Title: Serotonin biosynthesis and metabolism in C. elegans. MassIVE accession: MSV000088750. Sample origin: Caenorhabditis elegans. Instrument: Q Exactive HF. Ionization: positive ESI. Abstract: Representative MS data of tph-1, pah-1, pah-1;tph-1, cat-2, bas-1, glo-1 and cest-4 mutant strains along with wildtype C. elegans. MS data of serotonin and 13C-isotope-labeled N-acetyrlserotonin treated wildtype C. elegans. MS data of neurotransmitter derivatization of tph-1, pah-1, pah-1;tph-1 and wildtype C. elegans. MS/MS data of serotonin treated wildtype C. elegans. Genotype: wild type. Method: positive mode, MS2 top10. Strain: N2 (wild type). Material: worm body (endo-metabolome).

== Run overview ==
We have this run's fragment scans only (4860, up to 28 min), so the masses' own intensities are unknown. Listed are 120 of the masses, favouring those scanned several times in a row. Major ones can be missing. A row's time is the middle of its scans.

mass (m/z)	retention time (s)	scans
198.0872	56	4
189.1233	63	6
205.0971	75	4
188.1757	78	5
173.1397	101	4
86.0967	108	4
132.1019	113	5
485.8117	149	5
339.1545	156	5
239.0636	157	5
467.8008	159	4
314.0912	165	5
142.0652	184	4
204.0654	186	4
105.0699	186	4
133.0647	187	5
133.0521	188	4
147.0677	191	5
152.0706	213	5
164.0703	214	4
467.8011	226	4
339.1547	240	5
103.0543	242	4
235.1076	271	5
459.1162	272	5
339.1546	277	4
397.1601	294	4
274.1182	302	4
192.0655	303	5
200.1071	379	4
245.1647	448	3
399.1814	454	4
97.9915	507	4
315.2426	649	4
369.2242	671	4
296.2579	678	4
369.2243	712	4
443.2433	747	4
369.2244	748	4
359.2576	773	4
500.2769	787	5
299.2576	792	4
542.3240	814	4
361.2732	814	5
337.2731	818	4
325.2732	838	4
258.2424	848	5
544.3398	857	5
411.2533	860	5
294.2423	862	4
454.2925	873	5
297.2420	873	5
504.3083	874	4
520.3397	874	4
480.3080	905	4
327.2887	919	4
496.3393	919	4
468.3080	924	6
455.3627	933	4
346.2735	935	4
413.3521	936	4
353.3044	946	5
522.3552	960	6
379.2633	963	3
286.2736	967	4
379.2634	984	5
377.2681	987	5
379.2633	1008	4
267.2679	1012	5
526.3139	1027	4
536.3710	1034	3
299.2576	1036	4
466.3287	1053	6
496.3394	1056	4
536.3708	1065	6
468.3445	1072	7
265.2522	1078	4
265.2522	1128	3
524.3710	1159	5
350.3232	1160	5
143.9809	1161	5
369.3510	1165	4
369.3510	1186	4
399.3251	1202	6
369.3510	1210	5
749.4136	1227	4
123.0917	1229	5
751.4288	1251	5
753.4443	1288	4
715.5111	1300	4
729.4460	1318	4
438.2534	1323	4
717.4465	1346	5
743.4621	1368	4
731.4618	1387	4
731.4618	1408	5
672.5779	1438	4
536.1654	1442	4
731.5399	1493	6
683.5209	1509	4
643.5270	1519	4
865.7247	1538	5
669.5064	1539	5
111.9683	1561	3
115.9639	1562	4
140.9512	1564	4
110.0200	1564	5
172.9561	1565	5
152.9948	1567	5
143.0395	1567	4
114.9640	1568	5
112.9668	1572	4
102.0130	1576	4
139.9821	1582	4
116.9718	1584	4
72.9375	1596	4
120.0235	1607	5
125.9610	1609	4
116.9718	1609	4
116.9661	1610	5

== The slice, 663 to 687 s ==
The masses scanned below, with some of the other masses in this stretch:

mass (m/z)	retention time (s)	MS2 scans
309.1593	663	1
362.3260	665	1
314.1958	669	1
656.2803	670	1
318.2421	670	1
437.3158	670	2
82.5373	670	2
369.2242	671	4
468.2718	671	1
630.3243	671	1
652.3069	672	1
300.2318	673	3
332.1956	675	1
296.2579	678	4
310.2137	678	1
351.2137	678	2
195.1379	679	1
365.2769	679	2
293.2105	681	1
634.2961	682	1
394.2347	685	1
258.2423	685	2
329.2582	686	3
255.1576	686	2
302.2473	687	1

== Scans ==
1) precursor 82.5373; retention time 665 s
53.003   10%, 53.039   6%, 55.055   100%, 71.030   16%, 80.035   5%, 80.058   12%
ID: Unknown.

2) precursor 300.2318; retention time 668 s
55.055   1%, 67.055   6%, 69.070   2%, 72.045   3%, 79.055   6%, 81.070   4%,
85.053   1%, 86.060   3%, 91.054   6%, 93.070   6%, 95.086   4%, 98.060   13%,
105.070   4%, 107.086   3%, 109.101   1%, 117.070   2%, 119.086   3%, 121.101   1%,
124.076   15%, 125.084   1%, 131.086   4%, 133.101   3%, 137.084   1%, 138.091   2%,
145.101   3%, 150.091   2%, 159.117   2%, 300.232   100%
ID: Ion formula C20H30NO+; adduct and structure open. (p = 0.93).
Assigned peaks: 300.232 C20H30NO+ precursor; 159.117 C12H15+; 150.091 C9H12NO+; 145.101 C11H13+; 138.091 C8H12NO+; 133.101 C10H13+; 131.086 C10H11+; 124.076 C7H10NO+; 121.101 C9H13+; 119.086 C9H11+; 117.070 C9H9+; 109.101 C8H13+; 107.086 C8H11+; 105.070 C8H9+; 98.060 C5H8NO+; 95.086 C7H11+; 93.070 C7H9+; 91.054 C7H7+; 86.060 C4H8NO+; 81.070 C6H9+; 79.055 C6H7+; 72.045 C3H6NO+; 69.070 C5H9+; 67.055 C5H7+; 55.055 C4H7+

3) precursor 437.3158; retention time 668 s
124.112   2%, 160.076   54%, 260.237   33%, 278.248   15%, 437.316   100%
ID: C28H41N2O2+; most likely C28H40N2O2 as [M+H]+. No structure assigned. (p = 0.83).
Assigned peaks: 437.316 C28H41N2O2+ precursor; 278.248 C18H32NO+; 260.237 C18H30N+; 160.076 C10H10NO+; 124.112 C8H14N+

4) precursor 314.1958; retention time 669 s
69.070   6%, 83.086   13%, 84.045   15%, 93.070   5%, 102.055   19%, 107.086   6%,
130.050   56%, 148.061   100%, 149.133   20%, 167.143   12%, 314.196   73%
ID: Ion formula C16H28NO5+; adduct and structure open. (p = 0.99). Likely class: Carboxylic acids and derivatives.
Assigned peaks: 314.196 C16H28NO5+ precursor; 167.143 C11H19O+; 149.133 C11H17+; 148.061 C5H10NO4+; 130.050 C5H8NO3+; 107.086 C8H11+; 102.055 C4H8NO2+; 93.070 C7H9+; 84.045 C4H6NO+; 83.086 C6H11+; 69.070 C5H9+

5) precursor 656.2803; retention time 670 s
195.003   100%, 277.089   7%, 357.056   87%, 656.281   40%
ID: Candidate ion formulas, none certain: C29H48NNaO12P+ 0.23.

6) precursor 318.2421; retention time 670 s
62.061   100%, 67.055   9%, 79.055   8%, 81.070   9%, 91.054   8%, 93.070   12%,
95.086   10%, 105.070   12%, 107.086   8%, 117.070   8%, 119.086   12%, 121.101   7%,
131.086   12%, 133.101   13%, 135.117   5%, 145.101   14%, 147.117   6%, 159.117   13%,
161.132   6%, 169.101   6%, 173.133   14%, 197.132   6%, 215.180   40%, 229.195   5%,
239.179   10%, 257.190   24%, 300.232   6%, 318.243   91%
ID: Lipid: NAE 18:5 (C20H31NO2, [M+H]+). The chain is known only by its carbons and double bonds.
Assigned peaks: 318.243 C20H32NO2+ precursor; 300.232 C20H30NO+; 257.190 C18H25O+; 239.179 C18H23+; 229.195 C17H25+; 215.180 C16H23+; 173.133 C13H17+; 169.101 C13H13+; 161.132 C12H17+; 159.117 C12H15+; 147.117 C11H15+; 145.101 C11H13+; 135.117 C10H15+; 133.101 C10H13+; 131.086 C10H11+; 121.101 C9H13+; 119.086 C9H11+; 117.070 C9H9+; 107.086 C8H11+; 105.070 C8H9+; 95.086 C7H11+; 93.070 C7H9+; 91.054 C7H7+; 81.070 C6H9+; 79.055 C6H7+; 67.055 C5H7+; 62.061 C2H8NO+

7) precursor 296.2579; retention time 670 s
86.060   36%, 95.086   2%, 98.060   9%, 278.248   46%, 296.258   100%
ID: Ion formula C18H34NO2+; adduct and structure open. (p = 0.99).
Assigned peaks: 296.258 C18H34NO2+ precursor; 278.248 C18H32NO+; 98.060 C5H8NO+; 95.086 C7H11+; 86.060 C4H8NO+

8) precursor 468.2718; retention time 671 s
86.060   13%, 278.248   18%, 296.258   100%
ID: Candidate ion formulas, none certain: C21H43NO8P+ 0.79. If right, neutral C21H42NO8P, [M+H]+. Under C21H43NO8P+: assigned product ions: 296.258 C18H34NO2+, 278.248 C18H32NO+, 86.060 C4H8NO+.

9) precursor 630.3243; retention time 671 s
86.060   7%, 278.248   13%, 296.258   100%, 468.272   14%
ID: Losses from the precursor: C6H10O5 to 468.272. Candidate ion formulas, none certain: C32H49NNaO10+ 0.50. If right, neutral C32H49NO10, [M+Na]+. Under C32H49NNaO10+: fragments: 468.272 C26H39NNaO5+, 296.258 C18H34NO2+, 278.248 C18H32NO+, 86.060 C4H8NO+.

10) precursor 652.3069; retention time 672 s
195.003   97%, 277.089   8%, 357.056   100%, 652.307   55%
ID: Candidate ion formulas, none certain: C27H52NNaO13P+ 0.08.

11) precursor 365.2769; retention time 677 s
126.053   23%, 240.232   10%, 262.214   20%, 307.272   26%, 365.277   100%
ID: [M+Na]+ of C19H38N2O3: Lauramidopropyl betaine, CCCCCCCCCCCC(=O)NCCC[N+](C)(C)CC(=O)[O-], or an isomer much like it. (p = 0.94).
Assigned peaks: 365.277 C19H38N2NaO3+ precursor; 307.272 C17H36N2NaO+; 262.214 C15H29NNaO+; 240.232 C15H30NO+; 126.053 C4H9NNaO2+

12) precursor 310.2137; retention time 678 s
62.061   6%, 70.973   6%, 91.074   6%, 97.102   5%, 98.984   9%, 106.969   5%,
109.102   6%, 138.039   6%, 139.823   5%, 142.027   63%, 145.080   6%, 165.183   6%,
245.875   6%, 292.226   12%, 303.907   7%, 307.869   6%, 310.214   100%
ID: By mass alone: 109.102 C8H13+, 97.102 C7H13+, 62.061 C2H8NO+. Candidate ion formulas, none certain: C14H33NO4P+ 0.09.

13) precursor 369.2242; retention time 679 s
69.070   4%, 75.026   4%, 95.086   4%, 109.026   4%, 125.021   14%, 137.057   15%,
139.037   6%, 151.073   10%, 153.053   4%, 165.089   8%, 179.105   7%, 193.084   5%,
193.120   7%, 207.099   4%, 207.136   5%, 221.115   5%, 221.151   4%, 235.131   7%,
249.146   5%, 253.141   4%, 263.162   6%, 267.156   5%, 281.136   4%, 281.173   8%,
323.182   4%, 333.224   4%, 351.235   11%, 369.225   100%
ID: Tentatively the lipid FA 18:1;O4 (C18H34O6, [M+Na]+). (p = 0.51).
Assigned peaks: 369.225 C18H34NaO6+ precursor; 323.182 C16H28NaO5+; 281.173 C14H26NaO4+; 281.136 C13H22NaO5+; 267.156 C13H24NaO4+; 263.162 C14H24NaO3+; 253.141 C12H22NaO4+; 249.146 C13H22NaO3+; 235.131 C12H20NaO3+; 221.151 C12H22NaO2+; 221.115 C11H18NaO3+; 207.136 C11H20NaO2+; 207.099 C10H16NaO3+; 193.120 C10H18NaO2+; 193.084 C9H14NaO3+; 179.105 C9H16NaO2+; 165.089 C8H14NaO2+; 153.053 C6H10NaO3+; 151.073 C7H12NaO2+; 139.037 C5H8NaO3+; 137.057 C6H10NaO2+; 125.021 C4H6NaO3+; 109.026 C4H6NaO2+; 95.086 C7H11+; 69.070 C5H9+

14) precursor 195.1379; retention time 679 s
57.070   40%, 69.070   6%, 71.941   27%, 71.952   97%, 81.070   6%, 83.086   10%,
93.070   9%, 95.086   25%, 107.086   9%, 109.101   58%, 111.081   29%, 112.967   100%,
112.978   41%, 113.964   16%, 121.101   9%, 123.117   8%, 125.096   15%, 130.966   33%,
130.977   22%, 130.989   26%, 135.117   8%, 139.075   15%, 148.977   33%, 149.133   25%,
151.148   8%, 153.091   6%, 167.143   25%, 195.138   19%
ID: Tentative composition C12H19O2+. Much of the strong signal is not assigned to this ion.

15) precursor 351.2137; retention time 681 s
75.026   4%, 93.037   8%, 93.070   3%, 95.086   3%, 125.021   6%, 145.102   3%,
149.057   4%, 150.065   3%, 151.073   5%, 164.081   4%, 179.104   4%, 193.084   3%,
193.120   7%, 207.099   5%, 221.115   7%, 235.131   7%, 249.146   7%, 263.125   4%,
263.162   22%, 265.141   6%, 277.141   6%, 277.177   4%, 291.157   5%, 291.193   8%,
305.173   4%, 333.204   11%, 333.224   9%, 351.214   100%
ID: C18H32NaO5+; most likely C18H32O5 as [M+Na]+. No structure assigned. (p = 0.94).
Assigned peaks: 351.214 C18H32NaO5+ precursor; 333.204 C18H30NaO4+; 305.173 C16H26NaO4+; 291.193 C16H28NaO3+; 291.157 C15H24NaO4+; 277.177 C15H26NaO3+; 277.141 C14H22NaO4+; 265.141 C13H22NaO4+; 263.162 C14H24NaO3+; 263.125 C13H20NaO4+; 249.146 C13H22NaO3+; 235.131 C12H20NaO3+; 221.115 C11H18NaO3+; 207.099 C10H16NaO3+; 193.120 C10H18NaO2+; 193.084 C9H14NaO3+; 179.104 C9H16NaO2+; 151.073 C7H12NaO2+; 149.057 C7H10NaO2+; 145.102 C11H13+; 125.021 C4H6NaO3+; 95.086 C7H11+; 93.070 C7H9+

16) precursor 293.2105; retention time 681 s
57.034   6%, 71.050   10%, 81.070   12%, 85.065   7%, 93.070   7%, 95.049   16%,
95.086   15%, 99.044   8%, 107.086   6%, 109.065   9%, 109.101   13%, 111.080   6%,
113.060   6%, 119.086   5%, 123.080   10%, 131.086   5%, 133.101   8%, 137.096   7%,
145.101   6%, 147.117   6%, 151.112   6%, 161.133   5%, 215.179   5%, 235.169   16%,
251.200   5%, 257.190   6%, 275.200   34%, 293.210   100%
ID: Ion formula C18H29O3+; adduct and structure open. (p = 1.00).
Assigned peaks: 293.210 C18H29O3+ precursor; 275.200 C18H27O2+; 257.190 C18H25O+; 251.200 C16H27O2+; 235.169 C15H23O2+; 215.179 C16H23+; 161.133 C12H17+; 151.112 C10H15O+; 147.117 C11H15+; 145.101 C11H13+; 137.096 C9H13O+; 133.101 C10H13+; 131.086 C10H11+; 123.080 C8H11O+; 119.086 C9H11+; 113.060 C6H9O2+; 111.080 C7H11O+; 109.101 C8H13+; 109.065 C7H9O+; 107.086 C8H11+; 99.044 C5H7O2+; 95.086 C7H11+; 95.049 C6H7O+; 93.070 C7H9+; 85.065 C5H9O+; 81.070 C6H9+; 71.050 C4H7O+; 57.034 C3H5O+

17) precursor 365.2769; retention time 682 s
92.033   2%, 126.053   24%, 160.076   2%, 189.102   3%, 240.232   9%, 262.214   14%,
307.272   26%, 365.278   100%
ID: [M+Na]+ of C19H38N2O3: Lauramidopropyl betaine, CCCCCCCCCCCC(=O)NCCC[N+](C)(C)CC(=O)[O-], or an isomer much like it. (p = 0.93). Likely class: Carboxylic acids and derivatives.
Assigned peaks: 365.278 C19H38N2NaO3+ precursor; 307.272 C17H36N2NaO+; 262.214 C15H29NNaO+; 240.232 C15H30NO+; 126.053 C4H9NNaO2+

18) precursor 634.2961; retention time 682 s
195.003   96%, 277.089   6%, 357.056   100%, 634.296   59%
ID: Candidate ion formulas, none certain: C27H50NNaO12P+ 0.21.

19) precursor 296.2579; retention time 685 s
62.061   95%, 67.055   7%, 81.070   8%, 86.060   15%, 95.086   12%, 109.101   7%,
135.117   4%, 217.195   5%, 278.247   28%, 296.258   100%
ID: N-acylethanolamine; NAE 16:2; C18H33NO2; [M+H]+.
Assigned peaks: 296.258 C18H34NO2+ precursor; 278.247 C18H32NO+; 217.195 C16H25+; 135.117 C10H15+; 109.101 C8H13+; 95.086 C7H11+; 86.060 C4H8NO+; 81.070 C6H9+; 67.055 C5H7+; 62.061 C2H8NO+

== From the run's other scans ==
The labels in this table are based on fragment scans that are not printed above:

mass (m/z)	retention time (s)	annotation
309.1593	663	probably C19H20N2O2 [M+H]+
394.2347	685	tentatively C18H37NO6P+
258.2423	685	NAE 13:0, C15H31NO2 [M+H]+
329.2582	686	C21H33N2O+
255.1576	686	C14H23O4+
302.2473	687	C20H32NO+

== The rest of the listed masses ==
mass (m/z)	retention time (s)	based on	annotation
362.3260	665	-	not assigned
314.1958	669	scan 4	C16H28NO5+
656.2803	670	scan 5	not assigned
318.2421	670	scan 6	NAE 18:5, C20H31NO2 [M+H]+
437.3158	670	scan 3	probably C28H40N2O2 [M+H]+
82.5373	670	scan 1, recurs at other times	not assigned (perhaps background, or a peak's tail)
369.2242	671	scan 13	tentatively FA 18:1;O4, C18H34O6 [M+Na]+
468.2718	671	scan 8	not assigned
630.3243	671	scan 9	not assigned
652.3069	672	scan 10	not assigned
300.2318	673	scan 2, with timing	probably [M+H-H2O]+ of the molecule that gives 318.2421 (NAE 18:5)
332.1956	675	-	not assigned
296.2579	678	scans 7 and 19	NAE 16:2, C18H33NO2 [M+H]+
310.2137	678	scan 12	not assigned
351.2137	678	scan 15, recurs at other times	probably C18H32O5 [M+Na]+ (perhaps background, or a peak's tail)
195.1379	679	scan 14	tentatively C12H19O2+ (the spectrum may be mixed)
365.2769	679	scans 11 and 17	Lauramidopropyl betaine or an isomer, C19H38N2O3 [M+Na]+, usually a lab contaminant
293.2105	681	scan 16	C18H29O3+
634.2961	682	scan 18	not assigned

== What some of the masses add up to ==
- At 670 s, 2 masses probably come from one molecule, NAE 18:5 (C20H31NO2): 318.2421 [M+H]+ and 300.2318 [M+H-H2O]+.